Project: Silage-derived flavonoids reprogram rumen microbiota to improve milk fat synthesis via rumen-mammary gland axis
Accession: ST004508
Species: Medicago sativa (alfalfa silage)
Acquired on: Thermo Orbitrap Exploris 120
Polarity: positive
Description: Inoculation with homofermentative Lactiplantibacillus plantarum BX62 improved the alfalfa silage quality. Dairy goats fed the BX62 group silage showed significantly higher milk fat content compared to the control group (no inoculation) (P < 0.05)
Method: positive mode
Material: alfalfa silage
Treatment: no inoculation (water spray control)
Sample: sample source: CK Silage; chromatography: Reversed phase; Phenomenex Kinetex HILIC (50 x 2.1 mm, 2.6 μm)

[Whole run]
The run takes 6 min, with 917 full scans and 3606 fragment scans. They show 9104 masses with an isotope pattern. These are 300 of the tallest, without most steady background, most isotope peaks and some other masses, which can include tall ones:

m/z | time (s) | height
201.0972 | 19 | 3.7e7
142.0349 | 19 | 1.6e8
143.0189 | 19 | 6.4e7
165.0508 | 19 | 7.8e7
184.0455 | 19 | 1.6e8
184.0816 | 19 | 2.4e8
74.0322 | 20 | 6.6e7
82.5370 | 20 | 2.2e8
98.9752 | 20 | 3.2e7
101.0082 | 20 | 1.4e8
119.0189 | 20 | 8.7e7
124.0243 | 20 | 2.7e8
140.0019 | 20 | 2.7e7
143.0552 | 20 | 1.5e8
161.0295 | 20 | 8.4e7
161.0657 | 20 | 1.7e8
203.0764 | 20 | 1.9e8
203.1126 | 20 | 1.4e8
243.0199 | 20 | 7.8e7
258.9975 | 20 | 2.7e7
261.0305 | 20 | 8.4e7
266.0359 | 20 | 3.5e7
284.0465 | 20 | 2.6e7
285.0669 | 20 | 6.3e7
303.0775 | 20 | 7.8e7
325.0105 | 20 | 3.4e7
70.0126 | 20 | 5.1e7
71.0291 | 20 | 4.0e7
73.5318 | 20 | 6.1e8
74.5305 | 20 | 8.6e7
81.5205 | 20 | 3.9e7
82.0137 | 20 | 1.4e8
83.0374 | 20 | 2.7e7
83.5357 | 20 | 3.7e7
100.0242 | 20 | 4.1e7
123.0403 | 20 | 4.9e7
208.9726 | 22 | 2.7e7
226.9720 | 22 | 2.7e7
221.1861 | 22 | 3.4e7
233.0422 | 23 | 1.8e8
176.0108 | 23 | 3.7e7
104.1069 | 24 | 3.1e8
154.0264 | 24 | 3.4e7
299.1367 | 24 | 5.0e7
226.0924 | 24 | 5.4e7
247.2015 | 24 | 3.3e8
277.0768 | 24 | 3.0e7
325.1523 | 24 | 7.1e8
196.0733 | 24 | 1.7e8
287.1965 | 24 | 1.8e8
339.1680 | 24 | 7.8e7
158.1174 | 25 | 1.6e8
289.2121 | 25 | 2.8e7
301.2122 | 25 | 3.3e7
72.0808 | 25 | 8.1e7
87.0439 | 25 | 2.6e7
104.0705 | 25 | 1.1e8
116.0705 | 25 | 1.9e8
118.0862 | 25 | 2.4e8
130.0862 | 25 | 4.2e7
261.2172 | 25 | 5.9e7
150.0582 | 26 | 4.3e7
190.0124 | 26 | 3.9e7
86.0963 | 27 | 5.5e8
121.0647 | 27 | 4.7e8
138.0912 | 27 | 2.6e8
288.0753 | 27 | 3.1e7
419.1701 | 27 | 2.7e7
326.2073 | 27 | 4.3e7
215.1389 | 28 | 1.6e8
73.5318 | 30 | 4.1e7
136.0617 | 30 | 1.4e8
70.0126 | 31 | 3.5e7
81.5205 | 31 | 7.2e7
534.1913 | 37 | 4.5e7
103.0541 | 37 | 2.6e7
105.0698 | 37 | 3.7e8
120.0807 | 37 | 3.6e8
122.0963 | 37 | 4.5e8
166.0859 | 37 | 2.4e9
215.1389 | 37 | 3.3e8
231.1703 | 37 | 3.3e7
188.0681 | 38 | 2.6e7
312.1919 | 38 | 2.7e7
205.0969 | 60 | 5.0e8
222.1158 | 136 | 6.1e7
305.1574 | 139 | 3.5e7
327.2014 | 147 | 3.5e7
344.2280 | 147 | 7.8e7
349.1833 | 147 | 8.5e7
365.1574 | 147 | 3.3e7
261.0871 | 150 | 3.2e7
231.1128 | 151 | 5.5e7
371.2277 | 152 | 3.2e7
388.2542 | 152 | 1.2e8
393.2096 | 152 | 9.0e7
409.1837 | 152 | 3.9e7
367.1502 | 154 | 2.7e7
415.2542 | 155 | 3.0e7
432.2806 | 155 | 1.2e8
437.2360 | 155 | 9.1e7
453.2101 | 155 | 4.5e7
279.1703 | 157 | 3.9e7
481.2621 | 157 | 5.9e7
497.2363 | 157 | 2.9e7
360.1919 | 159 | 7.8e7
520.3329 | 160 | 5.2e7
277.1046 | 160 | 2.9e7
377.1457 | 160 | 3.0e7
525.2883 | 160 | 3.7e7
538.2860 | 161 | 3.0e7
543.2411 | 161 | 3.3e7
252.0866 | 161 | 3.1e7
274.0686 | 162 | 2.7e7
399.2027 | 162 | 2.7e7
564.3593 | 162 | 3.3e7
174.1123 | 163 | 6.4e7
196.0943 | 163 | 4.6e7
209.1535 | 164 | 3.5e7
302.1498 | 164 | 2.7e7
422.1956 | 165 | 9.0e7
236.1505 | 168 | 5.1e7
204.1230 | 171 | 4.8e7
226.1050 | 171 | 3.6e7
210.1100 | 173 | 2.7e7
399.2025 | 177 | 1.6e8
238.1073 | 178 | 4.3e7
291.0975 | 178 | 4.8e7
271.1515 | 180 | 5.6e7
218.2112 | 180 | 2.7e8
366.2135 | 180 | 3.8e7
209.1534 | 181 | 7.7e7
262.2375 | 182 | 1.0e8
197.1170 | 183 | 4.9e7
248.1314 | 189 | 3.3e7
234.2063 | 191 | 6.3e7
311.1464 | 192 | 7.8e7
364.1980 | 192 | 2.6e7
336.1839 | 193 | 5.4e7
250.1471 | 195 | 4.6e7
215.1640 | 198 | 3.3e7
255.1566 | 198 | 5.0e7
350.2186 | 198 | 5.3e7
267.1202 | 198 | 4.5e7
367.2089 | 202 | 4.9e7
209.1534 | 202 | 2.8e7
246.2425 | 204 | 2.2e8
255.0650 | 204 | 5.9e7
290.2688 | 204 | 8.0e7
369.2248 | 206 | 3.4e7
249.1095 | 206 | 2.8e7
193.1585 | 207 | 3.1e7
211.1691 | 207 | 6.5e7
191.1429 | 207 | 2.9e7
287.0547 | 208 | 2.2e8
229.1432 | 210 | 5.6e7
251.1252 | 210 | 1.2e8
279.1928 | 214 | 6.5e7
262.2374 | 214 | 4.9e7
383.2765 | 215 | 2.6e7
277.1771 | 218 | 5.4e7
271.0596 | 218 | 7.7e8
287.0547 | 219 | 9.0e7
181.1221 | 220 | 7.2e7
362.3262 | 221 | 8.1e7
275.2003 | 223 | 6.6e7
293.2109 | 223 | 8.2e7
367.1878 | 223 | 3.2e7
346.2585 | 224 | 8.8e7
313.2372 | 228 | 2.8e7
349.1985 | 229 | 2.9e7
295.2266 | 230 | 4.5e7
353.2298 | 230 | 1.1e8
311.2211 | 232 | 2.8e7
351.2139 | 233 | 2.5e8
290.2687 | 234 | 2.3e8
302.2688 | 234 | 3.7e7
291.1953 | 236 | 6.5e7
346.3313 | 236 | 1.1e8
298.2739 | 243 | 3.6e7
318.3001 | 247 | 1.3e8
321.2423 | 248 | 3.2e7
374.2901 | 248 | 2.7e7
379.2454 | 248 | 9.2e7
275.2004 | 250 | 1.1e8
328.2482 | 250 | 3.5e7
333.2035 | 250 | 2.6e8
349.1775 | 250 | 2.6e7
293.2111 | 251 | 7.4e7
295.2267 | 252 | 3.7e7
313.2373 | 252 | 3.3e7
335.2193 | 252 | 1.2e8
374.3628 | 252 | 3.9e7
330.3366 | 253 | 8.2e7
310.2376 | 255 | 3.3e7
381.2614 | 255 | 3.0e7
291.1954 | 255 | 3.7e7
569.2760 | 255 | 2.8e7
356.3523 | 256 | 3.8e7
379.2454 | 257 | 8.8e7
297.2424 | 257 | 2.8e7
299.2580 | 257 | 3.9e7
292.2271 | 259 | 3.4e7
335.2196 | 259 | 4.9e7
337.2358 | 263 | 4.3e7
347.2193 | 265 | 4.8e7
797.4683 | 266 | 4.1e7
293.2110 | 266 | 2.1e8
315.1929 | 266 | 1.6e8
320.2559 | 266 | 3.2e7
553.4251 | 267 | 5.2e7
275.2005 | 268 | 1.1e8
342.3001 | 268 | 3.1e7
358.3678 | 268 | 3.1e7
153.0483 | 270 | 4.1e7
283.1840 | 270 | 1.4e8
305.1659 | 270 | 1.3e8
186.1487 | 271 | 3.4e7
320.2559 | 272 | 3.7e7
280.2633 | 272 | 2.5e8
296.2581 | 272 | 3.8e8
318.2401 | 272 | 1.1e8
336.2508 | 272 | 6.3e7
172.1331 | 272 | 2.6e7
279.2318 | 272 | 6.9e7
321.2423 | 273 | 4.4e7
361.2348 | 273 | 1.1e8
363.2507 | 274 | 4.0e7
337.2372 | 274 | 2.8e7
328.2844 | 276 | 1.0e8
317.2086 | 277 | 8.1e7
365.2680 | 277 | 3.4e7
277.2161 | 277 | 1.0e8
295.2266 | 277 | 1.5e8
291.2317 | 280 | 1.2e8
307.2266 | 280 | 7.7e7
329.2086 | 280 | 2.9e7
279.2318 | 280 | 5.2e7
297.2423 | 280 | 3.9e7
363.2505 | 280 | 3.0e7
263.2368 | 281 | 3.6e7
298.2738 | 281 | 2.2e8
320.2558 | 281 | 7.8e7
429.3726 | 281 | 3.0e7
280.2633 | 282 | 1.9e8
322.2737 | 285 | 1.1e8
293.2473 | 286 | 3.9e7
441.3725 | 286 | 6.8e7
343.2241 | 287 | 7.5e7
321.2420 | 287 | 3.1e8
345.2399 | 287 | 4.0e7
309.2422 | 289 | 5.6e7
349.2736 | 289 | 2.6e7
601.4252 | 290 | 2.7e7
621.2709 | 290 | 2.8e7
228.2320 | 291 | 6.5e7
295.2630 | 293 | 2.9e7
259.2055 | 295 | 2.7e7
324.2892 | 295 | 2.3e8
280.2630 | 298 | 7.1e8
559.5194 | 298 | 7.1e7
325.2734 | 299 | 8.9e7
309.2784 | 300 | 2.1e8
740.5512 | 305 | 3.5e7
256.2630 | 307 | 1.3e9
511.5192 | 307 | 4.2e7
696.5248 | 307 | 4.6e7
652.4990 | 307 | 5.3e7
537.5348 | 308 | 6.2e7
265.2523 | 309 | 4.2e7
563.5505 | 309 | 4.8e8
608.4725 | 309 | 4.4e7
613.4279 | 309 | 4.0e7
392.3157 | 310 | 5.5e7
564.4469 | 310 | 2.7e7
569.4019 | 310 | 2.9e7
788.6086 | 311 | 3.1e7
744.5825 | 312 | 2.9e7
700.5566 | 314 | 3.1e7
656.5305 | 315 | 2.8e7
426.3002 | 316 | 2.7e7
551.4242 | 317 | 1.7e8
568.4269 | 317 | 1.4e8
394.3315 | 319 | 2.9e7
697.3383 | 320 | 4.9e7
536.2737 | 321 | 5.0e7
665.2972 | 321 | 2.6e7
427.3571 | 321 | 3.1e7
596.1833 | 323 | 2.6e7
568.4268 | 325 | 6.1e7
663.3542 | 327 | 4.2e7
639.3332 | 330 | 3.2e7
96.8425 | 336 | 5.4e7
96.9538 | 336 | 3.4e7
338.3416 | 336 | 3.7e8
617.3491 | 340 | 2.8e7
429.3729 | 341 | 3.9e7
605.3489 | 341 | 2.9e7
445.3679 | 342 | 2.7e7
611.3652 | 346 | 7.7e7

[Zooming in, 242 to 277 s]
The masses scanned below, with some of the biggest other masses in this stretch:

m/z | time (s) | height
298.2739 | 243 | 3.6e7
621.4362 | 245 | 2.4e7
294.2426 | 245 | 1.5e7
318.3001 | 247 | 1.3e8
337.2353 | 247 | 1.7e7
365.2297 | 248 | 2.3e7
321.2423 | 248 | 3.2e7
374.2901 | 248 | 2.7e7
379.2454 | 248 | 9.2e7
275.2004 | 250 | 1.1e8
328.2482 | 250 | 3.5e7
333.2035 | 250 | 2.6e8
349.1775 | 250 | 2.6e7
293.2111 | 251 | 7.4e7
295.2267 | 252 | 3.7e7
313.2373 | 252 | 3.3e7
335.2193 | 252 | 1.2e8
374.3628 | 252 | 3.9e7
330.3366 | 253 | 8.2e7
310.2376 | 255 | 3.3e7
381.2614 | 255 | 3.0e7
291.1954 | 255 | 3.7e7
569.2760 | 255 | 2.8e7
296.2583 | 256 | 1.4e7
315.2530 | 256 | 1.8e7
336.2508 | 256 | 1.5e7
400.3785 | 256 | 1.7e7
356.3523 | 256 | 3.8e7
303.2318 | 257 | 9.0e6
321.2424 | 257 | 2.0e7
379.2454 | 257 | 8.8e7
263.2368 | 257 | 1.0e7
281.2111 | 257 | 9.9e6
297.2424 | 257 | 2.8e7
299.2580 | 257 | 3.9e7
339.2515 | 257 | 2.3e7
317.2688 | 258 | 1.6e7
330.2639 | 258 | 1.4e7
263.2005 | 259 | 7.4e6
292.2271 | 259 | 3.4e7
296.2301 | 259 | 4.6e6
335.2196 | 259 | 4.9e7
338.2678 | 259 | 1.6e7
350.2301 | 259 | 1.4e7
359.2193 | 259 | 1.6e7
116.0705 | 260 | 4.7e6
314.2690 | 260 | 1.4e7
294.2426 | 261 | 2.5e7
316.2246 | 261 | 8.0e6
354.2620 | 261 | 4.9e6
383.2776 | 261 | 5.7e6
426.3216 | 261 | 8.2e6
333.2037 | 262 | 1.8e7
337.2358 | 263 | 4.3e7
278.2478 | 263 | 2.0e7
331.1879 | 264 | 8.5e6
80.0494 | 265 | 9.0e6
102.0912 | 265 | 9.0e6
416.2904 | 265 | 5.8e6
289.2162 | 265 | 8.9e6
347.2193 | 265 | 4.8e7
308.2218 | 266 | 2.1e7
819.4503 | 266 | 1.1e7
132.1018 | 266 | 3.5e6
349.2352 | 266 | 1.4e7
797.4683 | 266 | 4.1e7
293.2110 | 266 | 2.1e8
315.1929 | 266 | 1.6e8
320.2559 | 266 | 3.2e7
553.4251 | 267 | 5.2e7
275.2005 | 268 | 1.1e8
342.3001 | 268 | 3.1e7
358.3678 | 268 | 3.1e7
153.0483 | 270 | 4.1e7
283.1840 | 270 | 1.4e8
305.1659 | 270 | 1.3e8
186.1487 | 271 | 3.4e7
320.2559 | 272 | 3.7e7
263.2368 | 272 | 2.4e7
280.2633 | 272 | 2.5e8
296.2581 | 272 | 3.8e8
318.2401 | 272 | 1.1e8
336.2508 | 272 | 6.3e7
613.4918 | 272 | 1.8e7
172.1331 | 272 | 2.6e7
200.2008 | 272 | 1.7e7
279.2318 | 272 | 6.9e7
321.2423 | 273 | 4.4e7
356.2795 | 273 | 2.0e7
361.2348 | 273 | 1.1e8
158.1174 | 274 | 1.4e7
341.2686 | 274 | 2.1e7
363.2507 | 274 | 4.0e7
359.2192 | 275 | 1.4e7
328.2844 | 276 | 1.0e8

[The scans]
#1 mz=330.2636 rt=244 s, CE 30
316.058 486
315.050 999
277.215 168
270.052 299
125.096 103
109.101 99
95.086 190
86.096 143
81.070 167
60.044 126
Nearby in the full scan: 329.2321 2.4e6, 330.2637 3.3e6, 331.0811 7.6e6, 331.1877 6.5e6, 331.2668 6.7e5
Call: Best ion formula, uncertain: C18H36NO4+. Some main peaks are unassigned, so the spectrum may be mixed.

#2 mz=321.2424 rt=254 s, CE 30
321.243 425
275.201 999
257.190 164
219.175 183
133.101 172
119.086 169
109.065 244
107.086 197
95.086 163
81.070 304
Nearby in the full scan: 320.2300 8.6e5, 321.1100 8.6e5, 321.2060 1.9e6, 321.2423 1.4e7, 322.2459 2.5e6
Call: The ion is C20H33O3+. Estimated probability 1.00.
Fragment ions:
- 321.243 = C20H33O3+ precursor
- 275.201 = C18H27O2+ loss of C2H6O
- 257.190 = C18H25O+
- 219.175 = C15H23O+
- 133.101 = C10H13+
- 119.086 = C9H11+
- 109.065 = C7H9O+
- 107.086 = C8H11+
- 95.086 = C7H11+
- 81.070 = C6H9+

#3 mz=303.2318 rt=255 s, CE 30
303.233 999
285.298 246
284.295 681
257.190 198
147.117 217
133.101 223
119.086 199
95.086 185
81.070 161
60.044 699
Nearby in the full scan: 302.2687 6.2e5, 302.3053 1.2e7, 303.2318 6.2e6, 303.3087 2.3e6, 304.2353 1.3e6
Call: Elutes with scan 2, and together they fit one molecule, C20H32O3, as [M+H]+ there and [M+H-H2O]+ here. So this ion is probably C20H31O2+.
Fragment ions:
- 303.233 = C20H31O2+ precursor
- 257.190 = C18H25O+ loss of C2H6O
- 147.117 = C11H15+
- 133.101 = C10H13+
- 119.086 = C9H11+
- 95.086 = C7H11+
- 81.070 = C6H9+

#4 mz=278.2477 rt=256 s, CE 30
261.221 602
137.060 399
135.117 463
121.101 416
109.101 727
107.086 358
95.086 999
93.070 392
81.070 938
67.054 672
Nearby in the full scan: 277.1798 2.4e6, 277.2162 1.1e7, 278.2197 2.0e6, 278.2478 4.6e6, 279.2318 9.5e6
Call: The ion is C18H32NO+. Estimated probability 0.98.
Fragment ions:
- 261.221 = C18H29O+ loss of NH3
- 135.117 = C10H15+
- 121.101 = C9H13+
- 109.101 = C8H13+
- 107.086 = C8H11+
- 95.086 = C7H11+
- 93.070 = C7H9+
- 81.070 = C6H9+
- 67.054 = C5H7+

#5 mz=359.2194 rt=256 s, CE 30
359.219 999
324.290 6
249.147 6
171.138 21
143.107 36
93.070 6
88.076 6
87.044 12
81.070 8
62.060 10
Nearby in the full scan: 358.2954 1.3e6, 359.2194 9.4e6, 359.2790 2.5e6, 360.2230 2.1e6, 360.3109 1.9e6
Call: Best ion formula, uncertain: C20H32NaO4+. Estimated probability 0.55.
Fragment ions:
- 359.219 = C20H32NaO4+ precursor
- 171.138 = C10H19O2+
- 143.107 = C8H15O2+
- 93.070 = C7H9+
- 87.044 = C4H7O2+
- 81.070 = C6H9+

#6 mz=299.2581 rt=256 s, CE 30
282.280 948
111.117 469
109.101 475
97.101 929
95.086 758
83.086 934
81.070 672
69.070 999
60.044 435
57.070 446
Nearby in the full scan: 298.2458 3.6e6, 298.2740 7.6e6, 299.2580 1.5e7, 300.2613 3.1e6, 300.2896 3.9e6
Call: The ion is C18H35O3+. Estimated probability 1.00.
Fragment ions:
- 111.117 = C8H15+
- 109.101 = C8H13+
- 97.101 = C7H13+
- 95.086 = C7H11+
- 83.086 = C6H11+
- 81.070 = C6H9+
- 69.070 = C5H9+
- 57.070 = C4H9+

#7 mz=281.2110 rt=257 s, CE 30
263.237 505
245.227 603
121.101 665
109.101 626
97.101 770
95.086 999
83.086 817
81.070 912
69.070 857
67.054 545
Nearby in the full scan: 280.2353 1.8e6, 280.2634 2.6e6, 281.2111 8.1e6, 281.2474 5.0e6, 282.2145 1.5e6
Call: The ion is C17H29O3+. A better scan would help confirm this. Estimated probability 0.93.
Fragment ions:
- 121.101 = C9H13+
- 109.101 = C8H13+
- 97.101 = C7H13+
- 95.086 = C7H11+
- 83.086 = C6H11+
- 81.070 = C6H9+
- 69.070 = C5H9+
- 67.054 = C5H7+

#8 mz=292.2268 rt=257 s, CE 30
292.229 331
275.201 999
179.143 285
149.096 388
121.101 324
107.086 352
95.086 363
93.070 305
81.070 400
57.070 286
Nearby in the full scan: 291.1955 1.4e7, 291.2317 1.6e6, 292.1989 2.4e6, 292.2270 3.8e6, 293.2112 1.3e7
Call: The ion is C18H30NO2+. Estimated probability 0.98.
Fragment ions:
- 292.229 = C18H30NO2+ precursor
- 275.201 = C18H27O2+ loss of NH3
- 179.143 = C12H19O+
- 149.096 = C10H13O+
- 121.101 = C9H13+
- 107.086 = C8H11+
- 95.086 = C7H11+
- 93.070 = C7H9+
- 81.070 = C6H9+
- 57.070 = C4H9+

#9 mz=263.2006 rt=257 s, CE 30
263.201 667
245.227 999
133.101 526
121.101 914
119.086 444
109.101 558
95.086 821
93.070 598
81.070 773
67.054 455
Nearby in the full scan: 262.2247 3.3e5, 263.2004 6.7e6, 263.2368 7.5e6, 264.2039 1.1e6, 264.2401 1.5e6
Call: The ion is C17H27O2+. Estimated probability 1.00. Class: Fatty Acyls. The spectrum may be mixed.
Fragment ions:
- 263.201 = C17H27O2+ precursor
- 133.101 = C10H13+
- 121.101 = C9H13+
- 119.086 = C9H11+
- 109.101 = C8H13+
- 95.086 = C7H11+
- 93.070 = C7H9+
- 81.070 = C6H9+
- 67.054 = C5H7+

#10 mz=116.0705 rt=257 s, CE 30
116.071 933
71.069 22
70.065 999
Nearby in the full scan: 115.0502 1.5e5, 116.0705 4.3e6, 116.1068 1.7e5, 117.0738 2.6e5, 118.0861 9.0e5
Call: Proline, O=C(O)C1CCCN1; C5H9NO2, [M+H]+. No standard was run. Estimated probability 0.92. Class: Carboxylic acids and derivatives.
Possible structures for C5H9NO2 [M+H]+ (probability):
- Proline, O=C(O)C1CCCN1 0.92
- not listed 0.08
Fragment ions:
- 116.071 = C5H10NO2+ precursor
- 70.065 = C4H8N+ pyrrolinium (proline/pyrrolidine immonium)

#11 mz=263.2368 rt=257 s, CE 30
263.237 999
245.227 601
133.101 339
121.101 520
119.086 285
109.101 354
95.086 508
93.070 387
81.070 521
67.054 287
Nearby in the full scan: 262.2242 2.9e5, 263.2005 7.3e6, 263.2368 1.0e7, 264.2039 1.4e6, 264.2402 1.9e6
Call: The ion is C18H31O+. Estimated probability 1.00. Class: Fatty Acyls.
Fragment ions:
- 263.237 = C18H31O+ precursor
- 245.227 = C18H29+ loss of H2O
- 133.101 = C10H13+
- 121.101 = C9H13+
- 119.086 = C9H11+
- 109.101 = C8H13+
- 95.086 = C7H11+
- 93.070 = C7H9+
- 81.070 = C6H9+
- 67.054 = C5H7+

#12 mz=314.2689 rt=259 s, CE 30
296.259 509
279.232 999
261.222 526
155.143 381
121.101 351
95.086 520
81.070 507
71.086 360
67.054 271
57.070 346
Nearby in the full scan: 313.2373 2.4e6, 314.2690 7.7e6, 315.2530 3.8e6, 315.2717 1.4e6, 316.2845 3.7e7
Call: The ion is C18H36NO3+. Estimated probability 1.00.
Fragment ions:
- 296.259 = C18H34NO2+ loss of H2O
- 279.232 = C18H31O2+ loss of H2O + NH3
- 261.222 = C18H29O+ loss of 2 H2O + NH3
- 155.143 = C10H19O+
- 121.101 = C9H13+
- 95.086 = C7H11+
- 81.070 = C6H9+
- 71.086 = C5H11+
- 67.054 = C5H7+
- 57.070 = C4H9+

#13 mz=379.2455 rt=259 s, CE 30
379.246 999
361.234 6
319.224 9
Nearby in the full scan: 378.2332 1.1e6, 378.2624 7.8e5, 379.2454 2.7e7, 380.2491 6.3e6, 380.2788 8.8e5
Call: The ion is C20H36NaO5+. Estimated probability 0.92.
Fragment ions:
- 379.246 = C20H36NaO5+ precursor
- 361.234 = C20H34NaO4+ loss of H2O
- 319.224 = C18H32NaO3+ loss of C2H4O2

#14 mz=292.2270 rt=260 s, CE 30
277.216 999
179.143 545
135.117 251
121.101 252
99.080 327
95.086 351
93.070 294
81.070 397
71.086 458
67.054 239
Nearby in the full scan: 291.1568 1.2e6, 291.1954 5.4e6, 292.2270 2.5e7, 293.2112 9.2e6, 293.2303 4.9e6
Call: The ion is C18H30NO2+. A better scan would help confirm this. Estimated probability 0.96.
Fragment ions:
- 179.143 = C12H19O+
- 135.117 = C10H15+
- 121.101 = C9H13+
- 99.080 = C6H11O+
- 95.086 = C7H11+
- 93.070 = C7H9+
- 81.070 = C6H9+
- 71.086 = C5H11+
- 67.054 = C5H7+

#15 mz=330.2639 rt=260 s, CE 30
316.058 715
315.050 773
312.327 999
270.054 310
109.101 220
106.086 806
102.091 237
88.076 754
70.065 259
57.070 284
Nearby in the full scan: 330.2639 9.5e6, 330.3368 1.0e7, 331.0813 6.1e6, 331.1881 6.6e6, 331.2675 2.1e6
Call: Best ion formula, uncertain: C18H36NO4+. Estimated probability 0.70. The spectrum may be mixed.
Fragment ions:
- 109.101 = C8H13+
- 57.070 = C4H9+

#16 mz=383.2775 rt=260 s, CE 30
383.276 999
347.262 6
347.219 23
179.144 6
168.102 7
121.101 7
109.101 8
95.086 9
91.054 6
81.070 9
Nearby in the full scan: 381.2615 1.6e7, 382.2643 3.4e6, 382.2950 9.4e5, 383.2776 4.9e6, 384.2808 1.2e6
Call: Fragments with one fitting formula: 168.102 C9H14NO2+, 121.101 C9H13+, 109.101 C8H13+, 95.086 C7H11+, 91.054 C7H7+, 81.070 C6H9+. Commonly read as 91.054 (benzyl or tropylium), though other structures fit.

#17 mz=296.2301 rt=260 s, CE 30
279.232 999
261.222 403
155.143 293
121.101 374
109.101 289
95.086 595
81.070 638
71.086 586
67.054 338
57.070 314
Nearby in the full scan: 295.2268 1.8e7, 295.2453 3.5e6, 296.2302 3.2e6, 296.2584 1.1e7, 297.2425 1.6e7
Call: The ion is C18H31O3+. The selected precursor is its M+1 isotope peak. Estimated probability 0.92. The spectrum may be mixed.

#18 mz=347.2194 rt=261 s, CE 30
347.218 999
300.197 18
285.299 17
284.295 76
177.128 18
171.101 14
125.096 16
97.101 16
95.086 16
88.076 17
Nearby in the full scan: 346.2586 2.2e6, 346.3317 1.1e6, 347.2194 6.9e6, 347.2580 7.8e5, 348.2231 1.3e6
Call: Fragments with one fitting formula: 125.096 C8H13O+, 97.101 C7H13+, 95.086 C7H11+, 88.076 C4H10NO+.

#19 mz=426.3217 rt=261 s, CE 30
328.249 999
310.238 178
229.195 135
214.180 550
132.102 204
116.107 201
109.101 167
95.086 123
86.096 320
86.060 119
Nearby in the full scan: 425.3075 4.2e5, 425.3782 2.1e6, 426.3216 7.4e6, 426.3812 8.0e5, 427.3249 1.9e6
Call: Best ion formula, uncertain: C24H44NO5+. Estimated probability 0.70.
Fragment ions:
- 328.249 = C18H34NO4+ loss of C6H10O
- 310.238 = C18H32NO3+
- 229.195 = C17H25+
- 214.180 = C12H24NO2+
- 132.102 = C6H14NO2+
- 116.107 = C6H14NO+
- 109.101 = C8H13+
- 95.086 = C7H11+
- 86.096 = C5H12N+
- 86.060 = C4H8NO+

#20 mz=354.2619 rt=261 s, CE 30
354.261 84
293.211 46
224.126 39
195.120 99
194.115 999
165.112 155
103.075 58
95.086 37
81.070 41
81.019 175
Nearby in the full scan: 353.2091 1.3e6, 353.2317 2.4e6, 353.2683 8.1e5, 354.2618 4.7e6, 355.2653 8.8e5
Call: Fragments with one fitting formula: 165.112 C7H17O4+, 103.075 C5H11O2+. Tentative formulas, best first: C18H37NNaO4+ 0.19.

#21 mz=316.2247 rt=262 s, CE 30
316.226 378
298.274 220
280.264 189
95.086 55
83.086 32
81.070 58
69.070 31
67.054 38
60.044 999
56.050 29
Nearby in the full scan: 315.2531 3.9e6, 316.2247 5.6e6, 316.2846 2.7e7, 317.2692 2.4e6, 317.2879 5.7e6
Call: The ion is C18H31NNaO2+. This ion alone may not settle the call. Estimated probability 0.98.
Fragment ions:
- 316.226 = C18H31NNaO2+ precursor
- 95.086 = C7H11+
- 81.070 = C6H9+
- 60.044 = C2H6NO+

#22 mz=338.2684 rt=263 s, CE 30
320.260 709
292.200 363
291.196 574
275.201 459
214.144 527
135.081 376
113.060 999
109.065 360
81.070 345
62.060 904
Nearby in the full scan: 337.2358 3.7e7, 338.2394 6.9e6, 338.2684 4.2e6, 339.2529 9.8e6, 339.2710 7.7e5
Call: Comes out with scan 2, and the two masses fit one molecule, C20H32O3, as [M+H]+ there and [M+NH4]+ here. That would make the ion C20H36NO3+.
Fragment ions:
- 275.201 = C18H27O2+
- 214.144 = C11H20NO3+
- 135.081 = C9H11O+
- 113.060 = C6H9O2+
- 109.065 = C7H9O+
- 81.070 = C6H9+

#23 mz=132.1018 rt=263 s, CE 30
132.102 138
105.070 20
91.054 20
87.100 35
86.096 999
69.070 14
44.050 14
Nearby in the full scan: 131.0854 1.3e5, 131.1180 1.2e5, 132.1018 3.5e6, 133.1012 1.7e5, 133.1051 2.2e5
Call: The ion is C6H14NO2+. Estimated probability 1.00. Class: Carboxylic acids and derivatives.
Fragment ions:
- 132.102 = C6H14NO2+ precursor
- 86.096 = C5H12N+ loss of CH2O2

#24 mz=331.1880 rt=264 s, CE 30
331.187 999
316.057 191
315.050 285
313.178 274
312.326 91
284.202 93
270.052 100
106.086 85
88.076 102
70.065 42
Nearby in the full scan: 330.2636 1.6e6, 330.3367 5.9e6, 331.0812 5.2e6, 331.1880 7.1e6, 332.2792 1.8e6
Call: Precursor loses H2O to 313.178. Fragments with one fitting formula: 106.086 C4H12NO2+, 88.076 C4H10NO+, 70.065 C4H8N+. The spectrum may be mixed.

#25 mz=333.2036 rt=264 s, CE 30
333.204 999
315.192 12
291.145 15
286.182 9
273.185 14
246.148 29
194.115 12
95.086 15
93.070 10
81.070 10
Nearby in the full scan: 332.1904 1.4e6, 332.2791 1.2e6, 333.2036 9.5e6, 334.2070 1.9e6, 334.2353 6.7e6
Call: The ion is C18H30NaO4+. This ion alone may not settle the call. Estimated probability 0.98.
Fragment ions:
- 333.204 = C18H30NaO4+ precursor
- 315.192 = C18H28NaO3+ loss of H2O
- 273.185 = C18H25O2+
- 95.086 = C7H11+
- 93.070 = C7H9+
- 81.070 = C6H9+

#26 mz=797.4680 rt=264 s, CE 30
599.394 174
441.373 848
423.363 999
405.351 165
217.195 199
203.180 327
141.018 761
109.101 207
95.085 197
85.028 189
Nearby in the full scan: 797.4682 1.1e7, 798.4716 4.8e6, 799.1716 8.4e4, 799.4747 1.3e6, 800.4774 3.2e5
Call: [M+H]+ of C42H68O14; a weak lead is Soyasaponin III, CC1(C)CC(O)C2(C)CCC3(C)C(=CCC4C5(C)CCC(OC6OC(C(=O)O)C(O)C(O)C6OC6OC(CO)C(O)C(O)C6O)C(C)(CO)C5CCC43C)C2C1 or something close to it. Estimated probability 0.52.
Possible structures for C42H68O14 [M+H]+ (probability):
- Soyasaponin III, CC1(C)CC(O)C2(C)CCC3(C)C(=CCC4C5(C)CCC(OC6OC(C(=O)O)C(O)C(O)C6OC6OC(CO)C(O)C(O)C6O)C(C)(CO)C5CCC43C)C2C1 0.29
- not listed 0.71
Fragment ions:
- 599.394 = C36H55O7+
- 441.373 = C30H49O2+
- 423.363 = C30H47O+
- 405.351 = C30H45+
- 217.195 = C16H25+
- 203.180 = C15H23+
- 141.018 = C6H5O4+
- 109.101 = C8H13+
- 95.085 = C7H11+
- 85.028 = C4H5O2+

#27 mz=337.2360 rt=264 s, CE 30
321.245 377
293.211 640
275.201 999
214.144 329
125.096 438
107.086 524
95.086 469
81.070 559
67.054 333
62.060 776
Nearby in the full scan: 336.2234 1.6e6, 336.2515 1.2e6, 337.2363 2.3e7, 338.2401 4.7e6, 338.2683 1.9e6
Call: Best ion formula, uncertain: C20H33O4+. Estimated probability 0.76.
Fragment ions:
- 293.211 = C18H29O3+ loss of C2H4O
- 275.201 = C18H27O2+ loss of C2H6O2
- 125.096 = C8H13O+
- 107.086 = C8H11+
- 95.086 = C7H11+
- 81.070 = C6H9+
- 67.054 = C5H7+

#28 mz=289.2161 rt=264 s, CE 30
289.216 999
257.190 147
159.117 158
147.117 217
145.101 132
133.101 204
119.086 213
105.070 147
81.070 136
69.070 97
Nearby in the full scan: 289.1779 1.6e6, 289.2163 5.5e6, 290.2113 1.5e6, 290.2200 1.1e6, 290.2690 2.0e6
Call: The ion is C19H29O2+. Estimated probability 1.00.
Fragment ions:
- 289.216 = C19H29O2+ precursor
- 257.190 = C18H25O+ loss of CH4O
- 159.117 = C12H15+
- 147.117 = C11H15+
- 145.101 = C11H13+
- 133.101 = C10H13+
- 119.086 = C9H11+
- 105.070 = C8H9+
- 81.070 = C6H9+
- 69.070 = C5H9+

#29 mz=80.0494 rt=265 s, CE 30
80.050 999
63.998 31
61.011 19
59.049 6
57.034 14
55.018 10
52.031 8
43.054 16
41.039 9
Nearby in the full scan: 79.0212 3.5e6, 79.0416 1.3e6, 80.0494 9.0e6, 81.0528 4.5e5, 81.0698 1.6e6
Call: Best ion formula, uncertain: C5H6N+.

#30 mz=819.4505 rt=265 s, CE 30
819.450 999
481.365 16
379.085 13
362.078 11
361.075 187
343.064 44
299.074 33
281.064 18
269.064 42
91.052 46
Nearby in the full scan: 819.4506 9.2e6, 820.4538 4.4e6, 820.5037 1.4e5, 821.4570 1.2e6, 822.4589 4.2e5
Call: Comes out with scan 26, and together they fit one molecule, C42H68O14, as [M+H]+ there and [M+Na]+ here. The ion is then C42H68NaO14+.
Possible structures for C42H68O14 [M+Na]+ (probability):
- Soyasaponin III, CC1(C)CC(O)C2(C)CCC3(C)C(=CCC4C5(C)CCC(OC6OC(C(=O)O)C(O)C(O)C6OC6OC(CO)C(O)C(O)C6O)C(C)(CO)C5CCC43C)C2C1 0.47
- CC1(C)CCC2(CO)C(O)CC3(C)C(=CCC4C5(C)CCC(OC6OC(C(=O)O)C(O)C(O)C6OC6OC(CO)C(O)C(O)C6O)C(C)(C)C5CCC43C)C2C1 0.05
- CC1(C)CCC2(C(=O)O)CCC3(C)C(CCC4C5(C)CCCC(C)(OC6OC(C(=O)O)C(O)C(O)C6OC6OC(CO)C(O)C(O)C6O)C5CCC43C)C2(C)C1 0.04
- not listed 0.44
Fragment ions:
- 819.450 = C42H68NaO14+ precursor
- 481.365 = C30H50NaO3+
- 379.085 = C12H20NaO12+
- 361.075 = C12H18NaO11+
- 343.064 = C12H16NaO10+
- 299.074 = C11H16NaO8+
- 281.064 = C11H14NaO7+
- 269.064 = C10H14NaO7+

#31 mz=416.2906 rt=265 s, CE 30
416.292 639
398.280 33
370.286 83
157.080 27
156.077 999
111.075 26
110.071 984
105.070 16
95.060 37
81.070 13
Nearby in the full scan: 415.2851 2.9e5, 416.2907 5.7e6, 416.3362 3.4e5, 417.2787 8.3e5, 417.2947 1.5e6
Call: Ion C24H38N3O3+, likely [M+H]+ of C24H37N3O3; structure open. Estimated probability 0.99. Class: Carboxylic acids and derivatives.
Fragment ions:
- 416.292 = C24H38N3O3+ precursor
- 370.286 = C23H36N3O+ loss of CH2O2
- 156.077 = C6H10N3O2+
- 110.071 = C5H8N3+

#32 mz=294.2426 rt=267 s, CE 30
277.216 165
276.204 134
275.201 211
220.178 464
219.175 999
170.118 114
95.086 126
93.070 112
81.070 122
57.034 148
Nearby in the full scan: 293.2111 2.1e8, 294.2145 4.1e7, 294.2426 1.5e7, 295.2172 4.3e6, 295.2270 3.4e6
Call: The ion is C18H32NO2+. May be an in-source fragment. Estimated probability 1.00.
Fragment ions:
- 277.216 = C18H29O2+ loss of NH3
- 219.175 = C15H23O+ loss of C3H9NO
- 170.118 = C9H16NO2+
- 95.086 = C7H11+
- 93.070 = C7H9+
- 81.070 = C6H9+
- 57.034 = C3H5O+

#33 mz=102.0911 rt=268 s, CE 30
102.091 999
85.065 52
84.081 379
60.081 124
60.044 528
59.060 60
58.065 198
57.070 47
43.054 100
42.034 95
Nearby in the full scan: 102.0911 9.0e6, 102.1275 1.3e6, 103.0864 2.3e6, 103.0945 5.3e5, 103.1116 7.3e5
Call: The ion is C5H12NO+. May be an in-source fragment. Estimated probability 1.00.
Fragment ions:
- 102.091 = C5H12NO+ precursor
- 85.065 = C5H9O+ loss of NH3
- 84.081 = C5H10N+ loss of H2O
- 60.081 = C3H10N+ loss of C2H2O
- 60.044 = C2H6NO+ loss of C3H6
- 58.065 = C3H8N+ loss of C2H4O
- 57.070 = C4H9+ loss of CH3NO
- 43.054 = C3H7+ loss of C2H5NO
- 42.034 = C2H4N+ loss of C3H8O

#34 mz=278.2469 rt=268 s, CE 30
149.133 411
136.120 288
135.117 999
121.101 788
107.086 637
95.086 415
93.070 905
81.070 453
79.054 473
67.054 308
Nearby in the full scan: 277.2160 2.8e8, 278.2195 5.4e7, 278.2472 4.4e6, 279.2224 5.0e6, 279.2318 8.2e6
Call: The ion is C18H32NO+. Estimated probability 0.99.
Fragment ions:
- 149.133 = C11H17+
- 135.117 = C10H15+
- 121.101 = C9H13+
- 107.086 = C8H11+
- 95.086 = C7H11+
- 93.070 = C7H9+
- 81.070 = C6H9+
- 79.054 = C6H7+
- 67.054 = C5H7+

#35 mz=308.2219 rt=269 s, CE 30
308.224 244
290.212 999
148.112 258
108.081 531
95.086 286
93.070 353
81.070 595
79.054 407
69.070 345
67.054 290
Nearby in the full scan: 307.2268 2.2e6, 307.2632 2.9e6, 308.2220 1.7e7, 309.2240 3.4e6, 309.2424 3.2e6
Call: The ion is C18H30NO3+. Estimated probability 1.00.
Fragment ions:
- 308.224 = C18H30NO3+ precursor
- 290.212 = C18H28NO2+ loss of H2O
- 148.112 = C10H14N+
- 108.081 = C7H10N+
- 95.086 = C7H11+
- 93.070 = C7H9+
- 81.070 = C6H9+
- 79.054 = C6H7+
- 69.070 = C5H9+
- 67.054 = C5H7+

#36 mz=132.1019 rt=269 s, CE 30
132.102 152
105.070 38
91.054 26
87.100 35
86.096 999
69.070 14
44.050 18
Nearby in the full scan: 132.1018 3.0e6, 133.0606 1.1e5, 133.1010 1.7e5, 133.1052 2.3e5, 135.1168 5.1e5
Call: The ion is C6H14NO2+. Estimated probability 1.00. Class: Carboxylic acids and derivatives.
Fragment ions:
- 132.102 = C6H14NO2+ precursor
- 86.096 = C5H12N+ loss of CH2O2

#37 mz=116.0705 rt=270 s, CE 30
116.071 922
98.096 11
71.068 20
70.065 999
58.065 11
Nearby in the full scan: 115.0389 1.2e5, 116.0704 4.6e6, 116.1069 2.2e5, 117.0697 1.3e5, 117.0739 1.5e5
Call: Proline, O=C(O)C1CCCN1; C5H9NO2, [M+H]+. No standard was run. Estimated probability 0.92. Class: Carboxylic acids and derivatives.
Possible structures for C5H9NO2 [M+H]+ (probability):
- Proline, O=C(O)C1CCCN1 0.92
- not listed 0.08
Fragment ions:
- 116.071 = C5H10NO2+ precursor
- 70.065 = C4H8N+ pyrrolinium (proline/pyrrolidine immonium)

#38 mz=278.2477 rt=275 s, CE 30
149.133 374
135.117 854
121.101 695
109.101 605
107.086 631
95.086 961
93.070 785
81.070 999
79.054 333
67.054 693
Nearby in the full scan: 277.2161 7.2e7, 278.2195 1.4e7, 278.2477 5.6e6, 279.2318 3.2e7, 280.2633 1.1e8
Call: The ion is C18H32NO+. Estimated probability 0.98.
Fragment ions:
- 149.133 = C11H17+
- 135.117 = C10H15+
- 121.101 = C9H13+
- 109.101 = C8H13+
- 107.086 = C8H11+
- 95.086 = C7H11+
- 93.070 = C7H9+
- 81.070 = C6H9+
- 79.054 = C6H7+
- 67.054 = C5H7+

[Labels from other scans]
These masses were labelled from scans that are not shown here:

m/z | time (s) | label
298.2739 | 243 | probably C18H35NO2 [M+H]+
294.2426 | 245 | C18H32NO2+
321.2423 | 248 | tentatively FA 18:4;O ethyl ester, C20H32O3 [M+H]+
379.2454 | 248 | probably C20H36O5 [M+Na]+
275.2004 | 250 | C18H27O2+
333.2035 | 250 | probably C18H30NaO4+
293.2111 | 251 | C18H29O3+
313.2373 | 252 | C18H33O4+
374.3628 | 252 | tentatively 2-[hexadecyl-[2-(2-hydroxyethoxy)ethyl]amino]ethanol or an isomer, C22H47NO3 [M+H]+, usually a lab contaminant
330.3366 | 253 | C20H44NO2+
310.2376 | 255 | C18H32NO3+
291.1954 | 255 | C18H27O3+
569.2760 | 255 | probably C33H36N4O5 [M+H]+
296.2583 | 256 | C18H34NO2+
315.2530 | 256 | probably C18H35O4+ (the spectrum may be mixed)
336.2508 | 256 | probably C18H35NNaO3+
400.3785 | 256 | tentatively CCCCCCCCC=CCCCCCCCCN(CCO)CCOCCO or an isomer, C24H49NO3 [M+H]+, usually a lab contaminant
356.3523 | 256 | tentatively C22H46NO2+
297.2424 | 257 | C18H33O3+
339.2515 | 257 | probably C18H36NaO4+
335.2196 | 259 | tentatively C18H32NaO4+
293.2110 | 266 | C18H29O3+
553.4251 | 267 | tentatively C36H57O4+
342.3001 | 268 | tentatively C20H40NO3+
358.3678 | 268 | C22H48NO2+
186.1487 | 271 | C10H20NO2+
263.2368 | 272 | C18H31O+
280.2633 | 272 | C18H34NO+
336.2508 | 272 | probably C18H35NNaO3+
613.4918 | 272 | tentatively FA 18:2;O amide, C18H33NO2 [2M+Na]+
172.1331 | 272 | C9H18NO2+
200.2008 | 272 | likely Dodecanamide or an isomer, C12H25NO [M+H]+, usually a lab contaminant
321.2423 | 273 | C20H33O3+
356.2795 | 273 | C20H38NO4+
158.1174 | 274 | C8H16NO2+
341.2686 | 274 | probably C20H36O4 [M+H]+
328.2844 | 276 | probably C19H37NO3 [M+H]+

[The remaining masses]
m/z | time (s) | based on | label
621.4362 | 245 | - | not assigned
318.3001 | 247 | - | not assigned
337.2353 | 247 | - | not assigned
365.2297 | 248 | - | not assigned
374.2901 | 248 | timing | probably [M+NH4]+ of the molecule that gives 379.2454 (C20H36O5)
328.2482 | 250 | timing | probably [M+NH4]+ of the molecule that gives 333.2035 (C18H30O4)
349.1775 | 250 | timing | probably [M+K]+ of the molecule that gives 333.2035 (C18H30O4)
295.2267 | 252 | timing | probably [M+H-H2O]+ of the molecule that gives 313.2373 (C18H32O4)
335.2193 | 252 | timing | probably [M+Na]+ of the molecule that gives 313.2373 (C18H32O4)
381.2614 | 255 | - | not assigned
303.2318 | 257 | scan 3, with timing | probably [M+H-H2O]+ of the molecule that gives 321.2424 (C20H32O3)
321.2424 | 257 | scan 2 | C20H33O3+, which with 338.2678 and 303.2318 fits [M+H]+ of C20H32O3
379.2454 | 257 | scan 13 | C20H36NaO5+
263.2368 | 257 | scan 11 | C18H31O+
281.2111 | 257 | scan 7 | probably C17H29O3+
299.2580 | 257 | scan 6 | C18H35O3+
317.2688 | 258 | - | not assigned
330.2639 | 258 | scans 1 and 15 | tentatively C18H36NO4+ (the spectrum may be mixed)
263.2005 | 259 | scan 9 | C17H27O2+ (the spectrum may be mixed)
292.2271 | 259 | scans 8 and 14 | C18H30NO2+
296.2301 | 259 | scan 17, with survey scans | probably an isotope peak of 295.2267
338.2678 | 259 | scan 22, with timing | probably [M+NH4]+ of the molecule that gives 321.2424 (C20H32O3)
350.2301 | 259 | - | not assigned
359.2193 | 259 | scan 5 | tentatively C20H32NaO4+
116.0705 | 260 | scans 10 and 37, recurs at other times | Proline, C5H9NO2 [M+H]+ (perhaps background, or a peak's tail)
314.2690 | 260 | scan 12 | C18H36NO3+
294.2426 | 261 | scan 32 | C18H32NO2+
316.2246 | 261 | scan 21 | probably C18H31NNaO2+
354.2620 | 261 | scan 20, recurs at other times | not assigned (perhaps background, or a peak's tail)
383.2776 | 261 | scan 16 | not assigned
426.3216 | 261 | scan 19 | tentatively C24H44NO5+
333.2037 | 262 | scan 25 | probably C18H30NaO4+
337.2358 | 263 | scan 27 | tentatively C20H33O4+
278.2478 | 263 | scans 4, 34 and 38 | C18H32NO+
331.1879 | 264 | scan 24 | not assigned
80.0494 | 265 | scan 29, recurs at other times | tentatively C5H6N+ (perhaps background, or a peak's tail)
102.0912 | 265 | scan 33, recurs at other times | C5H12NO+ (perhaps background, or a peak's tail)
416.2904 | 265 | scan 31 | probably C24H37N3O3 [M+H]+
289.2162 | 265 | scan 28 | C19H29O2+
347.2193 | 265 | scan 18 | not assigned
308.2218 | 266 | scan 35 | C18H30NO3+
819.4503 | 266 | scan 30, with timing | probably [M+Na]+ of the molecule that gives 797.4683 (tentatively Soyasaponin III or an isomer)
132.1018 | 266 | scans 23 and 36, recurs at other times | C6H14NO2+ (perhaps background, or a peak's tail)
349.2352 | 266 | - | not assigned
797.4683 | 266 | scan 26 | tentatively Soyasaponin III or an isomer, C42H68O14 [M+H]+
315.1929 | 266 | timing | probably [M+Na]+ of the molecule that gives 293.2110 (C18H28O3)
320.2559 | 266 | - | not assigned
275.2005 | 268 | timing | probably [M+H-H2O]+ of the molecule that gives 293.2110 (C18H28O3)
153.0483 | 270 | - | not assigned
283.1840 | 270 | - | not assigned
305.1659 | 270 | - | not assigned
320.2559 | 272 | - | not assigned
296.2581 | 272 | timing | probably [M+H]+ of the molecule that gives 613.4918 (tentatively FA 18:2;O amide)
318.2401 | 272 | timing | probably [M+Na]+ of the molecule that gives 613.4918 (tentatively FA 18:2;O amide)
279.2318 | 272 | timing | probably [M+H-NH3]+ of the molecule that gives 613.4918 (tentatively FA 18:2;O amide)
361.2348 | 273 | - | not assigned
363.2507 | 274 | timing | probably [M+Na]+ of the molecule that gives 341.2686 (C20H36O4)
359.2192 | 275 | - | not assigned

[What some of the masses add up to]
- At 248 s, 2 masses probably come from one molecule, C20H36O5: 379.2454 [M+Na]+ and 374.2901 [M+NH4]+.
- At 250 s, 3 masses probably come from one molecule, C18H30O4: 333.2035 [M+Na]+, 328.2482 [M+NH4]+ and 349.1775 [M+K]+.
- At 252 s, 3 masses probably come from one molecule, C18H32O4: 313.2373 [M+H]+, 335.2193 [M+Na]+ and 295.2267 [M+H-H2O]+.
- At 257 s, 3 masses probably come from one molecule, C20H32O3: 321.2424 [M+H]+, 338.2678 [M+NH4]+ and 303.2318 [M+H-H2O]+.
- At 266 s, 2 masses probably come from one molecule, tentatively Soyasaponin III or an isomer (C42H68O14): 797.4683 [M+H]+ and 819.4503 [M+Na]+.
- At 266 s, 3 masses probably come from one molecule, C18H28O3: 293.2110 [M+H]+, 315.1929 [M+Na]+ and 275.2005 [M+H-H2O]+.
- At 272 s, 4 masses probably come from one molecule, tentatively FA 18:2;O amide (C18H33NO2): 613.4918 [2M+Na]+, 296.2581 [M+H]+, 318.2401 [M+Na]+ and 279.2318 [M+H-NH3]+.
- At 274 s, 2 masses probably come from one molecule, C20H36O4: 341.2686 [M+H]+ and 363.2507 [M+Na]+.